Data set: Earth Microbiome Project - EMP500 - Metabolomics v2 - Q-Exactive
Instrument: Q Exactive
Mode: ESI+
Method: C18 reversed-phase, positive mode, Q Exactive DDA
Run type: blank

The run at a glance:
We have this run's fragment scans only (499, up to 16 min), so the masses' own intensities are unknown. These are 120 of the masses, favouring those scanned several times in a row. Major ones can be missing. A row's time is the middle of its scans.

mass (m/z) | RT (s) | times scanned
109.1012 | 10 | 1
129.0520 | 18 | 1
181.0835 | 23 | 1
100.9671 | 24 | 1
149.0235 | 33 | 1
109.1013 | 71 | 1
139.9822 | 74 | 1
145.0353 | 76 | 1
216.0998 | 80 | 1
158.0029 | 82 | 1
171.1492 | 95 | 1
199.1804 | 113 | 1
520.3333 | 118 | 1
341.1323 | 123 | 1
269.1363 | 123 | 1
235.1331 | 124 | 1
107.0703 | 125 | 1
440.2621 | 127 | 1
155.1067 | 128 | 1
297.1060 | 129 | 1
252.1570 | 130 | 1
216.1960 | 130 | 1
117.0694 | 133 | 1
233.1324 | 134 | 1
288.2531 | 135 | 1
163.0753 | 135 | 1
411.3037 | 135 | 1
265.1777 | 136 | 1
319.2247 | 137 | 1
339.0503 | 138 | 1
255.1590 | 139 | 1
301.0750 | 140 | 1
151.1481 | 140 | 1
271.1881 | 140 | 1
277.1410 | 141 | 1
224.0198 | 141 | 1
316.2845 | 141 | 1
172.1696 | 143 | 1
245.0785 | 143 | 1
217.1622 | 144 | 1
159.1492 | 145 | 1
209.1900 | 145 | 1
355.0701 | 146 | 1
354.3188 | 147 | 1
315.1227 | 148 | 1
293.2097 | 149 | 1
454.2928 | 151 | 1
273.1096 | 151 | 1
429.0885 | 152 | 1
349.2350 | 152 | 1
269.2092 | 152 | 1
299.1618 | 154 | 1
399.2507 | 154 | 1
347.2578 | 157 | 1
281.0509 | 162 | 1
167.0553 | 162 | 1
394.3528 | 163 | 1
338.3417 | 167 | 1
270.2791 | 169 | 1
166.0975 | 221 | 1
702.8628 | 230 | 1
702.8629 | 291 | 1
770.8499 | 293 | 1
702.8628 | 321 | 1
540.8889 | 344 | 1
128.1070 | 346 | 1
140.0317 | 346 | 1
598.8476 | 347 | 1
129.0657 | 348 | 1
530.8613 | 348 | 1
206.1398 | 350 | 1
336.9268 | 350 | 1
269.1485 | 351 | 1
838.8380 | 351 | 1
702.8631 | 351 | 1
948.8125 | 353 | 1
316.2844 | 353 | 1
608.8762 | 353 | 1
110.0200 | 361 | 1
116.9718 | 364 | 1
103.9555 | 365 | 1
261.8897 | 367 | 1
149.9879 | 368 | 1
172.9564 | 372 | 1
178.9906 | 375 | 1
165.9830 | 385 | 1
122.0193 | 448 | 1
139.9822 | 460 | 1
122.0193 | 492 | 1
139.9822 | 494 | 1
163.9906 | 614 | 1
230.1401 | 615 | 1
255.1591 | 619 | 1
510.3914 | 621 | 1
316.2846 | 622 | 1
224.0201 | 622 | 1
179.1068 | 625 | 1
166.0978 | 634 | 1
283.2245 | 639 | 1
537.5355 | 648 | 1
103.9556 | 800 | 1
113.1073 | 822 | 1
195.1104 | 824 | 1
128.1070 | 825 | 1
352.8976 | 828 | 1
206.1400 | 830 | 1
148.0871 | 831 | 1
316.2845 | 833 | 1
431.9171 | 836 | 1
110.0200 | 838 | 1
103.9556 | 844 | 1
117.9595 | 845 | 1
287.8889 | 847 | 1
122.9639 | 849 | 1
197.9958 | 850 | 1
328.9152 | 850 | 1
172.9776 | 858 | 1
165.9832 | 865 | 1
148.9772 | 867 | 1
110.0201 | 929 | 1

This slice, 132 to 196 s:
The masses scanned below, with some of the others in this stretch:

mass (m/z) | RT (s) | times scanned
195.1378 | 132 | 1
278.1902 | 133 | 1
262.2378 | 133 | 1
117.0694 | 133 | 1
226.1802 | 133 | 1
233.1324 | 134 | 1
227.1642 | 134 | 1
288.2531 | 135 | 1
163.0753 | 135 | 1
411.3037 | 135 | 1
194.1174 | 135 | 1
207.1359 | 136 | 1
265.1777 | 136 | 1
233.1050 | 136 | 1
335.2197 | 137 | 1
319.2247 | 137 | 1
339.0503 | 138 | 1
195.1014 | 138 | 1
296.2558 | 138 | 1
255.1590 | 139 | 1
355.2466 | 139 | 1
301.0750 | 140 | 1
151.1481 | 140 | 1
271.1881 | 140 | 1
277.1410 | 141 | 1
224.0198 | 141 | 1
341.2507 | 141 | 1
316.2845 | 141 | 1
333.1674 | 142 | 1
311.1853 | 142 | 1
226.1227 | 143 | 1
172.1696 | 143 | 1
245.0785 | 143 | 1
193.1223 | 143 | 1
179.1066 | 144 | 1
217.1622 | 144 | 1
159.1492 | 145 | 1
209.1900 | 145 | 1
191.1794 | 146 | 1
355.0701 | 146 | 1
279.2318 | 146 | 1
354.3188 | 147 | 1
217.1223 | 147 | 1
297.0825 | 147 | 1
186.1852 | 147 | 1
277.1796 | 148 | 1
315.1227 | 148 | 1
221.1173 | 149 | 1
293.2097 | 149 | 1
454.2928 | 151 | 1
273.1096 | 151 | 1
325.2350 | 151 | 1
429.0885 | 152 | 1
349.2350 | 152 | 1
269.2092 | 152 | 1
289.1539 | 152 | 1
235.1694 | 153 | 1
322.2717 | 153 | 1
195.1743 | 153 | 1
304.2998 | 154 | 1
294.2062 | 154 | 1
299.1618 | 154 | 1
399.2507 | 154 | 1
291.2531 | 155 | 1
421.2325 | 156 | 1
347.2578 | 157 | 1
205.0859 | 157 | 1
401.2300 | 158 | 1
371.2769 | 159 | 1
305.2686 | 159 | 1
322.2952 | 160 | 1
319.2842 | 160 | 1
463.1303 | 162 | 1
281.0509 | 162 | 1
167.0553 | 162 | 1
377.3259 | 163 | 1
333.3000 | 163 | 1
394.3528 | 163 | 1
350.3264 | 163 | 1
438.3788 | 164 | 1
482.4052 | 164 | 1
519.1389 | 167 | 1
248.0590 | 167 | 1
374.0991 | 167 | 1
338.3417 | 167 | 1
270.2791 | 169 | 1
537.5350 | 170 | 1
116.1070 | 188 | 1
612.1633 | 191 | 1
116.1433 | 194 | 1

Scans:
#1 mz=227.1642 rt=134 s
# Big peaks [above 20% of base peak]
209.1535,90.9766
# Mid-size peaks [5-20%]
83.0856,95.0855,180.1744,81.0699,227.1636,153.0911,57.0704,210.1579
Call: Likely formula C13H22O3 ([M+H]+, ion C13H23O3+).
Peak assignments: 227.1636 C13H23O3+ precursor; 209.1535 C13H21O2+ (loss of H2O); 153.0911 C9H13O2+ (loss of C4H10O); 95.0855 C7H11+ (loss of C6H12O3); 83.0856 C6H11+ (loss of C7H12O3); 81.0699 C6H9+ (loss of C7H14O3); 57.0704 C4H9+ (loss of C9H14O3)

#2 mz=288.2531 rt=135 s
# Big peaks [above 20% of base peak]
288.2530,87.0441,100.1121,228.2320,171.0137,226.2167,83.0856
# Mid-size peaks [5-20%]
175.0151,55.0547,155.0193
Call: Best ion formula, uncertain: C16H34NO3+. This scan alone may not settle the call.
Peak assignments: 288.2530 C16H34NO3+ precursor; 228.2320 C14H30NO+ (loss of C2H4O2); 226.2167 C14H28NO+ (loss of C2H6O2); 100.1121 C6H14N+ (loss of C10H20O3); 87.0441 C4H7O2+; 83.0856 C6H11+; 55.0547 C4H7+

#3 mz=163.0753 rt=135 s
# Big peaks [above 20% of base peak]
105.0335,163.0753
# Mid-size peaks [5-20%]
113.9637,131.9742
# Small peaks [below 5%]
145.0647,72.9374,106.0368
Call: Ion formula C10H11O2+; adduct and structure open.
Peak assignments: 163.0753 C10H11O2+ precursor; 145.0647 C10H9O+ (loss of H2O); 105.0335 C7H5O+ (loss of C3H6O)

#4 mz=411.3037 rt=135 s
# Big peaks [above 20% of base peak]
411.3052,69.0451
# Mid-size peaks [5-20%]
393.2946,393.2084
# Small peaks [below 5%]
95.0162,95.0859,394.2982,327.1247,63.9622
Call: Low-mass fragments fit 95.0859 C7H11+, 69.0451 C3H5N2+. Tentative formulas, best first: C23H43N2O2S+ 0.35. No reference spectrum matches.

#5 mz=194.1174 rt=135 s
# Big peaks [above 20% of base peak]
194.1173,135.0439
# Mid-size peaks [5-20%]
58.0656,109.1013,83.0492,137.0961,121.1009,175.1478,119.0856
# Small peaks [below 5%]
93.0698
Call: Likely formula C11H16NO2 ([M]+, ion C11H16NO2+).
Peak assignments: 194.1173 C11H16NO2+ precursor; 137.0961 C9H13O+ (loss of C2H3NO); 135.0439 C8H7O2+ (loss of C3H9N); 121.1009 C9H13+ (loss of C2H3NO2); 119.0856 C9H11+ (loss of C2H5NO2); 109.1013 C8H13+ (loss of C3H3NO2); 93.0698 C7H9+ (loss of C4H7NO2); 83.0492 C5H7O+ (loss of C6H9NO); 58.0656 C3H8N+ (loss of C8H8O2)
Chance of each structure for C11H16NO2 [M]+: 45% (4-carboxyphenyl)methyl-trimethylazanium, C[N+](C)(C)Cc1ccc(C(=O)O)cc1; 55% none of these

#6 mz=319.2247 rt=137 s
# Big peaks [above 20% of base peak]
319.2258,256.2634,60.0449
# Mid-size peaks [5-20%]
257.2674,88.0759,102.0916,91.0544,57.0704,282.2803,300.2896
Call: Low-mass fragments fit 102.0916 C5H12NO+, 91.0544 C7H7+, 88.0759 C4H10NO+, 60.0449 C2H6NO+, 57.0704 C4H9+. Commonly read as 91.0544 (benzyl or tropylium), though other structures fit. No confident formula. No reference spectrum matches.

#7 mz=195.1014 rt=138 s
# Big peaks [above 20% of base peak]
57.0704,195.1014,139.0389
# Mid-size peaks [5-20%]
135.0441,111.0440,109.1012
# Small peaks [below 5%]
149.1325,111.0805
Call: Likely formula C11H14O3 ([M+H]+, ion C11H15O3+).
Peak assignments: 195.1014 C11H15O3+ precursor; 139.0389 C7H7O3+ (loss of C4H8); 135.0441 C8H7O2+ (loss of C3H8O); 111.0805 C7H11O+ (loss of C4H4O2); 111.0440 C6H7O2+ (loss of C5H8O); 109.1012 C8H13+ (loss of C3H2O3); 57.0704 C4H9+ (loss of C7H6O3)

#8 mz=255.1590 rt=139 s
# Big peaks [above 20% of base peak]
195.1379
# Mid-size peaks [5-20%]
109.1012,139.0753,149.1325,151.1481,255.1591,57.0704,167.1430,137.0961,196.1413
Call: Ion formula C14H23O4+; adduct and structure open.
Peak assignments: 255.1591 C14H23O4+ precursor; 195.1379 C12H19O2+ (loss of C2H4O2); 167.1430 C11H19O+ (loss of C3H4O3); 151.1481 C11H19+ (loss of C3H4O4); 149.1325 C11H17+ (loss of C3H6O4); 139.0753 C8H11O2+ (loss of C6H12O2); 137.0961 C9H13O+ (loss of C5H10O3); 109.1012 C8H13+ (loss of C6H10O4); 57.0704 C4H9+ (loss of C10H14O4)

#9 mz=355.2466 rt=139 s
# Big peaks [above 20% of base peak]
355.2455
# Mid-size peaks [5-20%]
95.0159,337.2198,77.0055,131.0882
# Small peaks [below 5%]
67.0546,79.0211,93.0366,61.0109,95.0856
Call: Low-mass fragments fit 95.0856 C7H11+, 67.0546 C5H7+. No confident formula. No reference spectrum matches.

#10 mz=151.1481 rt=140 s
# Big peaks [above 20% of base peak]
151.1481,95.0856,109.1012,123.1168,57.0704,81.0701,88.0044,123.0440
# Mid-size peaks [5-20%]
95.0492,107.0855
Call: Ion formula C11H19+; adduct and structure open.
Peak assignments: 151.1481 C11H19+ precursor; 123.1168 C9H15+ (loss of C2H4); 109.1012 C8H13+ (loss of C3H6); 107.0855 C8H11+ (loss of C3H8); 95.0856 C7H11+ (loss of C4H8); 81.0701 C6H9+ (loss of C5H10); 57.0704 C4H9+ (loss of C7H10)

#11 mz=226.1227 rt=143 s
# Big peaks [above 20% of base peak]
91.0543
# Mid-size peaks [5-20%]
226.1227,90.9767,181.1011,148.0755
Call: Ion formula C15H16NO+; adduct and structure open.
Peak assignments: 226.1227 C15H16NO+ precursor; 181.1011 C14H13+ (loss of CH3NO); 148.0755 C9H10NO+ (loss of C6H6); 91.0543 C7H7+ (loss of C8H9NO)

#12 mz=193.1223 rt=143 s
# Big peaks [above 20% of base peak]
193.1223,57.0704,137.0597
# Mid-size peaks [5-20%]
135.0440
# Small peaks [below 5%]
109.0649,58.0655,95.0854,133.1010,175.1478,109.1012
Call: Likely formula C12H16O2 ([M+H]+, ion C12H17O2+). Class: Benzene and substituted derivatives.
Peak assignments: 193.1223 C12H17O2+ precursor; 137.0597 C8H9O2+ (loss of C4H8); 135.0440 C8H7O2+ (loss of C4H10); 133.1010 C10H13+ (loss of C2H4O2); 109.1012 C8H13+ (loss of C4H4O2); 109.0649 C7H9O+ (loss of C5H8O); 95.0854 C7H11+ (loss of C5H6O2); 57.0704 C4H9+ (loss of C8H8O2)
Chance of each structure for C12H16O2 [M+H]+: 10% 3-tert-butyl-4-methoxybenzaldehyde, COc1ccc(C=O)cc1C(C)(C)C; 5% 5-tert-butyl-2-methoxybenzaldehyde, COc1ccc(C(C)(C)C)cc1C=O; 85% none of these

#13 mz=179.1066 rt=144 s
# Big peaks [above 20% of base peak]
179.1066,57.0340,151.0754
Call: Ion formula C11H15O2+; adduct and structure open.
Peak assignments: 179.1066 C11H15O2+ precursor; 151.0754 C9H11O2+ (loss of C2H4); 57.0340 C3H5O+ (loss of C8H10O)

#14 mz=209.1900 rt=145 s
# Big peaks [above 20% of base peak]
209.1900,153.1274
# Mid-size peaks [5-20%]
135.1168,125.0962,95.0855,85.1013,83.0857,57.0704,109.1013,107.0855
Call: Ion formula C14H25O+; adduct and structure open.
Peak assignments: 209.1900 C14H25O+ precursor; 153.1274 C10H17O+ (loss of C4H8); 135.1168 C10H15+ (loss of C4H10O); 125.0962 C8H13O+ (loss of C6H12); 109.1013 C8H13+ (loss of C6H12O); 107.0855 C8H11+ (loss of C6H14O); 95.0855 C7H11+ (loss of C7H14O); 85.1013 C6H13+ (loss of C8H12O); 83.0857 C6H11+ (loss of C8H14O); 57.0704 C4H9+ (loss of C10H16O)

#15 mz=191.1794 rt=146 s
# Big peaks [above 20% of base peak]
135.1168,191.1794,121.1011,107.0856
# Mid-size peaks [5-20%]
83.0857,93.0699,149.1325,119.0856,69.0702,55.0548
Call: Ion formula C14H23+; adduct and structure open.
Peak assignments: 191.1794 C14H23+ precursor; 149.1325 C11H17+ (loss of C3H6); 135.1168 C10H15+ (loss of C4H8); 121.1011 C9H13+ (loss of C5H10); 119.0856 C9H11+ (loss of C5H12); 107.0856 C8H11+ (loss of C6H12); 93.0699 C7H9+ (loss of C7H14); 83.0857 C6H11+ (loss of C8H12); 69.0702 C5H9+ (loss of C9H14); 55.0548 C4H7+ (loss of C10H16)

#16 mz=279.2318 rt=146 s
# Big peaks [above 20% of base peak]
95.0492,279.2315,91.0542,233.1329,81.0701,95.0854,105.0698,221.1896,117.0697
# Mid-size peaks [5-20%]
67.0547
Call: Ion formula C18H31O2+; adduct and structure open.
Peak assignments: 279.2315 C18H31O2+ precursor; 221.1896 C15H25O+ (loss of C3H6O); 117.0697 C9H9+; 105.0698 C8H9+ (loss of C10H22O2); 95.0854 C7H11+ (loss of C11H20O2); 95.0492 C6H7O+ (loss of C12H24O); 91.0542 C7H7+ (loss of C11H24O2); 81.0701 C6H9+ (loss of C12H22O2); 67.0547 C5H7+

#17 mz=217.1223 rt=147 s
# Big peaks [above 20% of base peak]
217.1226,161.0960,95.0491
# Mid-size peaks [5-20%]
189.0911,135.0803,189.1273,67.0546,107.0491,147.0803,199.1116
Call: Ion formula C14H17O2+; adduct and structure open.
Peak assignments: 217.1226 C14H17O2+ precursor; 199.1116 C14H15O+ (loss of H2O); 189.1273 C13H17O+ (loss of CO); 189.0911 C12H13O2+ (loss of C2H4); 161.0960 C11H13O+ (loss of C3H4O); 147.0803 C10H11O+ (loss of C4H6O); 135.0803 C9H11O+ (loss of C5H6O); 107.0491 C7H7O+ (loss of C7H10O); 95.0491 C6H7O+ (loss of C8H10O); 67.0546 C5H7+ (loss of C9H10O2)

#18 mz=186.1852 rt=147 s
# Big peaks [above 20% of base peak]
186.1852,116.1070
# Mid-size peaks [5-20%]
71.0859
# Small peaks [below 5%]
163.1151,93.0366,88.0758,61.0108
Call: Likely formula C11H23NO ([M+H]+, ion C11H24NO+).
Peak assignments: 186.1852 C11H24NO+ precursor; 116.1070 C6H14NO+ (loss of C5H10); 88.0758 C4H10NO+ (loss of C7H14); 71.0859 C5H11+ (loss of C6H13NO)
Chance of each structure for C11H23NO [M+H]+: 14% CCC(C)CNC(=O)C(C)C(C)C (in silico); 4% 3-methyl-N-(2-methylbutyl)pentanamide, CCC(C)CNC(=O)CC(C)CC; 82% none of these

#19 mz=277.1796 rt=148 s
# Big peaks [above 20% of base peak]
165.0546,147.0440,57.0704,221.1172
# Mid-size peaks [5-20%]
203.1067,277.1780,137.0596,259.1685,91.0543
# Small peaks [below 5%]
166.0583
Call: Ion formula C17H25O3+; adduct and structure open. Class: Cinnamic acids and derivatives.
Peak assignments: 277.1780 C17H25O3+ precursor; 259.1685 C17H23O2+ (loss of H2O); 221.1172 C13H17O3+ (loss of C4H8); 203.1067 C13H15O2+ (loss of C4H10O); 165.0546 C9H9O3+ (loss of C8H16); 147.0440 C9H7O2+ (loss of C8H18O); 137.0596 C8H9O2+ (loss of C9H16O); 91.0543 C7H7+ (loss of C10H18O3); 57.0704 C4H9+

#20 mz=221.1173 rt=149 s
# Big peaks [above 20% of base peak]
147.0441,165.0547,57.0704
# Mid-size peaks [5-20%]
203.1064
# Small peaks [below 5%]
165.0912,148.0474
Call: Ion formula C13H17O3+; adduct and structure open. Class: Cinnamic acids and derivatives.
Peak assignments: 203.1064 C13H15O2+ (loss of H2O); 165.0912 C10H13O2+ (loss of C3H4O); 165.0547 C9H9O3+ (loss of C4H8); 147.0441 C9H7O2+ (loss of C4H10O); 57.0704 C4H9+ (loss of C9H8O3)

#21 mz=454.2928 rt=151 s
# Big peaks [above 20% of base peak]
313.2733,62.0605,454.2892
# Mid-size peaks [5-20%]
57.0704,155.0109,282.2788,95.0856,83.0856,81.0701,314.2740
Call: lysophosphatidylethanolamine; LPE 16:0; C21H44NO7P; [M+H]+.
Peak assignments: 454.2892 C21H45NO7P+ precursor; 313.2733 C19H37O3+ (loss of C2H8NO4P); 282.2788 C18H36NO+ (loss of C3H9O6P); 155.0109 C3H8O5P+; 95.0856 C7H11+; 83.0856 C6H11+; 81.0701 C6H9+; 62.0605 C2H8NO+; 57.0704 C4H9+

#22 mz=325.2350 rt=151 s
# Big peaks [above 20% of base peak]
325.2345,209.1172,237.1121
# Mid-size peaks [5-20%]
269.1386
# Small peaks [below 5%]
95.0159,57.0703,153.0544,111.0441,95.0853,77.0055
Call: Low-mass fragments fit 111.0441 C6H7O2+, 95.0853 C7H11+, 57.0703 C4H9+. No confident formula. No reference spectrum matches.

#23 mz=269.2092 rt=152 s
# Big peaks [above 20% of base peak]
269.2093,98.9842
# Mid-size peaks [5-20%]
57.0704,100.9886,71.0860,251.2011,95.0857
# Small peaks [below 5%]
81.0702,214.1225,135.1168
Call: Low-mass fragments fit 135.1168 C10H15+, 71.0860 C5H11+, 57.0704 C4H9+. No confident formula. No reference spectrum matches.

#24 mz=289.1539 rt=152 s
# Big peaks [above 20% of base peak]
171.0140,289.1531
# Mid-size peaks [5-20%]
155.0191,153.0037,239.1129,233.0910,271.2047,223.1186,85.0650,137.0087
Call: Losses from the precursor: C4H8 to 233.0910. Low-mass fragments fit 85.0650 C5H9O+. No confident formula. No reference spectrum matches.

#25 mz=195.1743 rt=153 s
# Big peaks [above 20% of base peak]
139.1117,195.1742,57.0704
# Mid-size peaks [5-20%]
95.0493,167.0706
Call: Ion formula C13H23O+; adduct and structure open.
Peak assignments: 195.1742 C13H23O+ precursor; 139.1117 C9H15O+ (loss of C4H8); 95.0493 C6H7O+ (loss of C7H16); 57.0704 C4H9+ (loss of C9H14O)

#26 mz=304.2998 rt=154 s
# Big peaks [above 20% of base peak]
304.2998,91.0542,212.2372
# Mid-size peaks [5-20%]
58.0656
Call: Ion formula C21H38N+; adduct and structure open. Class: Benzene and substituted derivatives.
Peak assignments: 304.2998 C21H38N+ precursor; 212.2372 C14H30N+ (loss of C7H8); 91.0542 C7H7+; 58.0656 C3H8N+

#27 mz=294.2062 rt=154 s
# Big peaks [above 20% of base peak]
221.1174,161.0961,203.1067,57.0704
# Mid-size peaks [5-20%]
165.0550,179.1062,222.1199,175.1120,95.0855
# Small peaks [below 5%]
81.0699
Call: Ion formula C17H28NO3+; adduct and structure open.
Peak assignments: 221.1174 C13H17O3+ (loss of C4H11N); 179.1062 C11H15O2+ (loss of C6H13NO); 175.1120 C12H15O+ (loss of C5H13NO2); 165.0550 C9H9O3+ (loss of C8H19N); 161.0961 C11H13O+ (loss of C6H15NO2); 95.0855 C7H11+ (loss of C10H17NO3); 81.0699 C6H9+; 57.0704 C4H9+

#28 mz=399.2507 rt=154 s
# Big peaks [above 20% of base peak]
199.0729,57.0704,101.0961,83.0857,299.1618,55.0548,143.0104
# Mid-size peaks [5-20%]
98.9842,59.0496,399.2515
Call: Best structure, with high confidence: Tri(butoxyethyl)phosphate, CCCCOCCOP(=O)(OCCOCCCC)OCCOCCCC (C18H39O7P, [M+H]+). Class: Organic phosphoric acids and derivatives.
Peak assignments: 399.2515 C18H40O7P+ precursor; 299.1618 C12H28O6P+ (loss of C6H12O); 199.0729 C6H16O5P+; 143.0104 C2H8O5P+; 101.0961 C6H13O+; 98.9842 H4O4P+; 83.0857 C6H11+; 59.0496 C3H7O+; 57.0704 C4H9+; 55.0548 C4H7+
Chance of each structure for C18H39O7P [M+H]+: 97% Tri(butoxyethyl)phosphate, CCCCOCCOP(=O)(OCCOCCCC)OCCOCCCC; 3% none of these

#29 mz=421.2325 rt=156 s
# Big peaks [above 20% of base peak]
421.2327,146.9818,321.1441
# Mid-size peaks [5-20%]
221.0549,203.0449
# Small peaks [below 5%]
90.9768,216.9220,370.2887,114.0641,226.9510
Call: Comes out with scan 28, and the two masses fit one molecule, C18H39O7P, as [M+H]+ there and [M+Na]+ here. That would make the ion C18H39NaO7P+.
Peak assignments: 421.2327 C18H39NaO7P+ precursor; 321.1441 C12H27NaO6P+ (loss of C6H12O); 221.0549 C6H15NaO5P+; 203.0449 C6H13NaO4P+; 146.9818 C2H5NaO4P+
Chance of each structure for C18H39O7P [M+Na]+: 17% Tri(butoxyethyl)phosphate, CCCCOCCOP(=O)(OCCOCCCC)OCCOCCCC; 83% none of these

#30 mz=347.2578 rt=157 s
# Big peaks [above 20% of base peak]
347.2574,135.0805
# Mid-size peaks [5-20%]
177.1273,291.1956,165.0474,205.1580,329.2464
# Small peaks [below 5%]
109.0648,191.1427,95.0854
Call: Ion formula C22H35O3+; adduct and structure open.
Peak assignments: 347.2574 C22H35O3+ precursor; 291.1956 C18H27O3+ (loss of C4H8); 205.1580 C14H21O+ (loss of C8H14O2); 191.1427 C13H19O+ (loss of C9H16O2); 177.1273 C12H17O+ (loss of C10H18O2); 135.0805 C9H11O+; 109.0648 C7H9O+; 95.0854 C7H11+

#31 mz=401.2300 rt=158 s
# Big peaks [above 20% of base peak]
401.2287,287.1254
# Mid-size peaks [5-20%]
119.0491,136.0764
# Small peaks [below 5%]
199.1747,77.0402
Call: Best ion formula, uncertain: C22H34NaO5+.
Peak assignments: 401.2287 C22H34NaO5+ precursor; 287.1254 C15H20NaO4+ (loss of C7H14O); 119.0491 C8H7O+

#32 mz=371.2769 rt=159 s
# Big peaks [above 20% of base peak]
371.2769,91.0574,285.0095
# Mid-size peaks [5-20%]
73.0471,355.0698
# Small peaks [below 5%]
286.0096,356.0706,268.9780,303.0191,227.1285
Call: Reads as siloxane background ion.

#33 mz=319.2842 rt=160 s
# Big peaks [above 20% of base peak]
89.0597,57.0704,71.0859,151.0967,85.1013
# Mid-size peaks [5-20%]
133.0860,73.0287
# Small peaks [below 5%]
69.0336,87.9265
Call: C18H38O4, seen as [M+H]+. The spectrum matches Triethylene Glycol Monododecyl Ether, CCCCCCCCCCCCOCCOCCOCCO (MSI level 2). The spectrum does not place double bonds or branches.
Peak assignments: 151.0967 C6H15O4+ (loss of C12H24); 85.1013 C6H13+; 71.0859 C5H11+; 57.0704 C4H9+

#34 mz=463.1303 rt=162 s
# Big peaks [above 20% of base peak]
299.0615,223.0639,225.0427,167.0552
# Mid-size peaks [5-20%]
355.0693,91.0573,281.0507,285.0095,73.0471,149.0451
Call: C23H25F3N2O5S, [M+H-2H2O]+, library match (level 2). SMILES CC1CN(c2ccc(OC(F)(F)F)cc2)CC(C)N1S(=O)(=O)c1cccc2c1CC(C(=O)O)C2.
Peak assignments: 355.0693 C19H10F3N2O2+; 299.0615 C16H13NO3S+•; 281.0507 C16H11NO2S+•; 91.0573 C4H11S+

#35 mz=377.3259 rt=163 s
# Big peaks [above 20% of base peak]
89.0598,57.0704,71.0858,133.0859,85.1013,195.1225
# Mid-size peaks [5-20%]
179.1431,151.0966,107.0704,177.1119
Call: Tentatively 2-[2-[2-(2-tridecoxyethoxy)ethoxy]ethoxy]ethanol, CCCCCCCCCCCCCOCCOCCOCCOCCO or a related isomer (C21H44O5, [M+H]+). Class: Organooxygen compounds.
Peak assignments: 195.1225 C8H19O5+ (loss of C13H26); 179.1431 C12H19O+; 151.0966 C6H15O4+; 107.0704 C4H11O3+; 85.1013 C6H13+; 71.0858 C5H11+; 57.0704 C4H9+

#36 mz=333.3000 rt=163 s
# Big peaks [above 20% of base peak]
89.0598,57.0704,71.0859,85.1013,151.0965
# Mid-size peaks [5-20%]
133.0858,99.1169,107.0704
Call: Ion formula C19H41O4+; adduct and structure open. Class: Organooxygen compounds.
Peak assignments: 151.0965 C6H15O4+ (loss of C13H26); 107.0704 C4H11O3+; 99.1169 C7H15+; 85.1013 C6H13+; 71.0859 C5H11+; 57.0704 C4H9+

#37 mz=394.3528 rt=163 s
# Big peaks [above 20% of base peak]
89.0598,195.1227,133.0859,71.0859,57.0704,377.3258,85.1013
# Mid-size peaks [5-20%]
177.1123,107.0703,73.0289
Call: Appears at about the same time as scan 35, and together they fit one molecule, C21H44O5, as [M+H]+ there and [M+NH4]+ here. The ion is then C21H48NO5+.
Peak assignments: 377.3258 C21H45O5+ (loss of NH3); 195.1227 C8H19O5+ (loss of C13H29N); 107.0703 C4H11O3+; 85.1013 C6H13+; 73.0289 C3H5O2+; 71.0859 C5H11+; 57.0704 C4H9+

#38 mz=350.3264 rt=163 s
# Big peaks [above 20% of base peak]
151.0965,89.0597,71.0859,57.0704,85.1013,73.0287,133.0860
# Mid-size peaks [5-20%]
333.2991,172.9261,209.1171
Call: Tentatively 2-[2-(2-tridecoxyethoxy)ethoxy]ethanol, CCCCCCCCCCCCCOCCOCCOCCO or a related isomer (C19H40O4, [M+NH4]+).
Peak assignments: 333.2991 C19H41O4+ (loss of NH3); 151.0965 C6H15O4+ (loss of C13H29N); 85.1013 C6H13+; 73.0287 C3H5O2+; 71.0859 C5H11+; 57.0704 C4H9+

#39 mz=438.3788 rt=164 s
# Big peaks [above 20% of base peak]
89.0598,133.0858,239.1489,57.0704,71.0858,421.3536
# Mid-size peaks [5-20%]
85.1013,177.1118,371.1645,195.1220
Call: Likely formula C23H48O6 ([M+NH4]+, ion C23H52NO6+). Class: Organooxygen compounds.
Peak assignments: 421.3536 C23H49O6+ (loss of NH3); 239.1489 C10H23O6+ (loss of C13H29N); 195.1220 C8H19O5+; 85.1013 C6H13+; 71.0858 C5H11+; 57.0704 C4H9+

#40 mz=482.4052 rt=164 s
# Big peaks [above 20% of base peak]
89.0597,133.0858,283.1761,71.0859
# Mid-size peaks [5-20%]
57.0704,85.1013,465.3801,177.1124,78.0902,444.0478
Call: Likely formula C25H52O7 ([M+NH4]+, ion C25H56NO7+). Class: Organooxygen compounds.
Peak assignments: 465.3801 C25H53O7+ (loss of NH3); 283.1761 C12H27O7+ (loss of C13H29N); 85.1013 C6H13+; 71.0859 C5H11+; 57.0704 C4H9+
Chance of each structure for C25H52O7 [M+NH4]+: 28% CCCCCCCCCCCCCOCCOCCOCCOCCOCCOCCO; 6% CCCCCCCCCCCC(C)OCCOCCOCCOCCOCCOCCO (in silico); 66% none of these

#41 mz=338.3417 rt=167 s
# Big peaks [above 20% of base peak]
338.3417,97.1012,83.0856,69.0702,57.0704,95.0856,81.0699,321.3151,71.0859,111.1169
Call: Likely formula C22H43NO ([M+H]+, ion C22H44NO+). Class: Fatty Acyls.
Peak assignments: 338.3417 C22H44NO+ precursor; 321.3151 C22H41O+ (loss of NH3); 111.1169 C8H15+; 97.1012 C7H13+; 95.0856 C7H11+; 83.0856 C6H11+; 81.0699 C6H9+; 71.0859 C5H11+; 69.0702 C5H9+; 57.0704 C4H9+

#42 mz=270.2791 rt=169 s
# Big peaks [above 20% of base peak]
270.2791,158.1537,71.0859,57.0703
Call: Likely formula C17H35NO ([M+H]+, ion C17H36NO+).
Peak assignments: 270.2791 C17H36NO+ precursor; 158.1537 C9H20NO+ (loss of C8H16); 71.0859 C5H11+ (loss of C12H25NO); 57.0703 C4H9+
Chance of each structure for C17H35NO [M+H]+: 15% N,N-bis(2-ethylhexyl)formamide, CCCCC(CC)CN(C=O)CC(CC)CCCC; 6% N,N-dioctylformamide, CCCCCCCCN(C=O)CCCCCCCC; 4% N-octylnonanamide, CCCCCCCCNC(=O)CCCCCCCC; 75% none of these

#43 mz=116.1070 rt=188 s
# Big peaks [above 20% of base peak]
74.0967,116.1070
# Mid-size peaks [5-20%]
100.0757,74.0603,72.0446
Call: Ion formula C6H14NO+; adduct and structure open.
Peak assignments: 116.1070 C6H14NO+ precursor; 100.0757 C5H10NO+ (loss of CH4); 74.0967 C4H12N+ (loss of C2H2O); 74.0603 C3H8NO+ (loss of C3H6); 72.0446 C3H6NO+ (loss of C3H8)

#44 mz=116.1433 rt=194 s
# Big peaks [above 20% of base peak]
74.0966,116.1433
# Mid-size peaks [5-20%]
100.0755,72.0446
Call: Likely formula C7H17N ([M+H]+, ion C7H18N+). Class: Organonitrogen compounds.
Peak assignments: 116.1433 C7H18N+ precursor; 74.0966 C4H12N+ (loss of C3H6)

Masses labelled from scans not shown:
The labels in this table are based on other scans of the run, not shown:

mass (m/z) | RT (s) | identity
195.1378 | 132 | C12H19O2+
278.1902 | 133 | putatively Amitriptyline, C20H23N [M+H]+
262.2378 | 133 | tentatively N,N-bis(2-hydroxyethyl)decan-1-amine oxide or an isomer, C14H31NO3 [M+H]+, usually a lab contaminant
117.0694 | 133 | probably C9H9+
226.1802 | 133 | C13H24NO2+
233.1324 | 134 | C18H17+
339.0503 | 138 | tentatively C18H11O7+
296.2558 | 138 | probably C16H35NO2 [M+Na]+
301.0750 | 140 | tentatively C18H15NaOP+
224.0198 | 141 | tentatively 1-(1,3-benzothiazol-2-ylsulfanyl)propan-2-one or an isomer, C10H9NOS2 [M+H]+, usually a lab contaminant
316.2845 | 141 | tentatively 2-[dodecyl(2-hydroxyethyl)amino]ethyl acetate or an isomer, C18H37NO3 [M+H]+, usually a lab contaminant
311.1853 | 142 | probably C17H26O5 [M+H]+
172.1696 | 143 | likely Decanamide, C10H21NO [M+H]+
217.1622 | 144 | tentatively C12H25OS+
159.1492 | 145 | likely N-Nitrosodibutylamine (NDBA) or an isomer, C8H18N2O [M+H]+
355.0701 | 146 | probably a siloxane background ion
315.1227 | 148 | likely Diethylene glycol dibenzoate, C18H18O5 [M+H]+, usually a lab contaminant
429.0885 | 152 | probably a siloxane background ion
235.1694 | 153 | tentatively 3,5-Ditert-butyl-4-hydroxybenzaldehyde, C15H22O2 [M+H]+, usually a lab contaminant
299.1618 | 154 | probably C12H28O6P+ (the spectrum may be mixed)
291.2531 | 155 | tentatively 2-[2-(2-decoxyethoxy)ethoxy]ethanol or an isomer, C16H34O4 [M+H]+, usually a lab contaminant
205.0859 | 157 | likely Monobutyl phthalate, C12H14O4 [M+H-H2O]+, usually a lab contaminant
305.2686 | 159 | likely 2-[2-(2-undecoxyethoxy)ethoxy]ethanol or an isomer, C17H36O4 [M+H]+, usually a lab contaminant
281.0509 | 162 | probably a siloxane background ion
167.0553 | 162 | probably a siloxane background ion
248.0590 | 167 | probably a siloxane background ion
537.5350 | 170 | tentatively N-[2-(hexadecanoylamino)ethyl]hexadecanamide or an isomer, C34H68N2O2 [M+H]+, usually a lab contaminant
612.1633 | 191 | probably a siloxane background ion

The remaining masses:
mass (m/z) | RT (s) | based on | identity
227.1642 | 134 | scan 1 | probably C13H22O3 [M+H]+
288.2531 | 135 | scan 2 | tentatively C16H34NO3+
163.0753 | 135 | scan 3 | C10H11O2+
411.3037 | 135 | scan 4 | unassigned
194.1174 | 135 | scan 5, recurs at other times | probably C11H16NO2 [M]+ (perhaps background, or a peak's tail)
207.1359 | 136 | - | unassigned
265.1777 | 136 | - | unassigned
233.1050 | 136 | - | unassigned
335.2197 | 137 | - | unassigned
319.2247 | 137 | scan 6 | unassigned
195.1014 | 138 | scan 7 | probably C11H14O3 [M+H]+
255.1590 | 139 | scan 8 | C14H23O4+
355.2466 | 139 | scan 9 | unassigned
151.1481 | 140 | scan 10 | C11H19+
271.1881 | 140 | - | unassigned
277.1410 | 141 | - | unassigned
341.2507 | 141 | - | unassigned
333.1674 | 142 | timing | probably [M+Na]+ of the molecule that gives 311.1853 (C17H26O5)
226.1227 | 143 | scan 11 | C15H16NO+
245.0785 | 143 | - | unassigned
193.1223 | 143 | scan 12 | probably C12H16O2 [M+H]+
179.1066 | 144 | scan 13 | C11H15O2+
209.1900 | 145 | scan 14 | C14H25O+
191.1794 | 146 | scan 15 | C14H23+
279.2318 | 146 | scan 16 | C18H31O2+
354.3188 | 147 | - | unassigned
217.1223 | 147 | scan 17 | C14H17O2+
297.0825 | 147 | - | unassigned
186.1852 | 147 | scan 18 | probably C11H23NO [M+H]+
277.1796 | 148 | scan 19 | C17H25O3+
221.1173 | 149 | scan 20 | C13H17O3+
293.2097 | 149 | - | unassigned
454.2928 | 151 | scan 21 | LPE 16:0, C21H44NO7P [M+H]+
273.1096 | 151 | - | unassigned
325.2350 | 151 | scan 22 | unassigned
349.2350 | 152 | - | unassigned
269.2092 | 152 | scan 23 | unassigned
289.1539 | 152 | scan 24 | unassigned
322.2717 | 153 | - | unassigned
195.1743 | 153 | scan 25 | C13H23O+
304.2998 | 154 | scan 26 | C21H38N+
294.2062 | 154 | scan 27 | C17H28NO3+
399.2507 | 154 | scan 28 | Tri(butoxyethyl)phosphate, C18H39O7P [M+H]+, usually a lab contaminant
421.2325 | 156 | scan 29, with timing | probably [M+Na]+ of the molecule that gives 399.2507 (Tri(butoxyethyl)phosphate), usually a lab contaminant
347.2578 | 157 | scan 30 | C22H35O3+
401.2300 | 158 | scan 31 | tentatively C22H34NaO5+
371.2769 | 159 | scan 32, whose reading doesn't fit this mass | unassigned
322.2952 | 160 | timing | probably [M+NH4]+ of the molecule that gives 305.2686 (likely 2-[2-(2-undecoxyethoxy)ethoxy]ethanol or an isomer), usually a lab contaminant
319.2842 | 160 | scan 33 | putatively Triethylene Glycol Monododecyl Ether or an isomer, C18H38O4 [M+H]+, usually a lab contaminant
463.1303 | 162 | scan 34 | putatively CC1CN(c2ccc(OC(F)(F)F)cc2)CC(C)N1S(=O)(=O)c1cccc2c1CC(C(=O)O)C2, C23H25F3N2O5S [M+H-2H2O]+
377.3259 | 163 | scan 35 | tentatively 2-[2-[2-(2-tridecoxyethoxy)ethoxy]ethoxy]ethanol or an isomer, C21H44O5 [M+H]+, usually a lab contaminant
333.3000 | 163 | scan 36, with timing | probably [M+H]+ of the molecule that gives 350.3264 (tentatively 2-[2-(2-tridecoxyethoxy)ethoxy]ethanol or an isomer), usually a lab contaminant
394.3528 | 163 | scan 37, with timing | probably [M+NH4]+ of the molecule that gives 377.3259 (C21H44O5), usually a lab contaminant
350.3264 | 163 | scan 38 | tentatively 2-[2-(2-tridecoxyethoxy)ethoxy]ethanol or an isomer, C19H40O4 [M+NH4]+, usually a lab contaminant
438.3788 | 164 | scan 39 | probably C23H48O6 [M+NH4]+
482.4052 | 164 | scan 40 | probably C25H52O7 [M+NH4]+
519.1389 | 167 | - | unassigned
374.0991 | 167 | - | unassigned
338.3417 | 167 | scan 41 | probably C22H43NO [M+H]+
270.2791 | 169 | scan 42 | probably C17H35NO [M+H]+
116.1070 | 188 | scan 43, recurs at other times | C6H14NO+ (perhaps background, or a peak's tail)
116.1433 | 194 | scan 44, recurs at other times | probably C7H17N [M+H]+ (perhaps background, or a peak's tail)

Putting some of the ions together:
- At 142 s, 2 masses probably come from one molecule, C17H26O5: 311.1853 [M+H]+ and 333.1674 [M+Na]+.
- At 154 s, 2 masses probably come from one molecule, Tri(butoxyethyl)phosphate (C18H39O7P), usually a lab contaminant: 399.2507 [M+H]+ and 421.2325 [M+Na]+.
- At 159 s, 2 masses probably come from one molecule, likely 2-[2-(2-undecoxyethoxy)ethoxy]ethanol or an isomer (C17H36O4), usually a lab contaminant: 305.2686 [M+H]+ and 322.2952 [M+NH4]+.
- At 163 s, 2 masses probably come from one molecule, tentatively 2-[2-[2-(2-tridecoxyethoxy)ethoxy]ethoxy]ethanol or an isomer (C21H44O5), usually a lab contaminant: 377.3259 [M+H]+ and 394.3528 [M+NH4]+.
- At 163 s, 2 masses probably come from one molecule, tentatively 2-[2-(2-tridecoxyethoxy)ethoxy]ethanol or an isomer (C19H40O4), usually a lab contaminant: 350.3264 [M+NH4]+ and 333.3000 [M+H]+.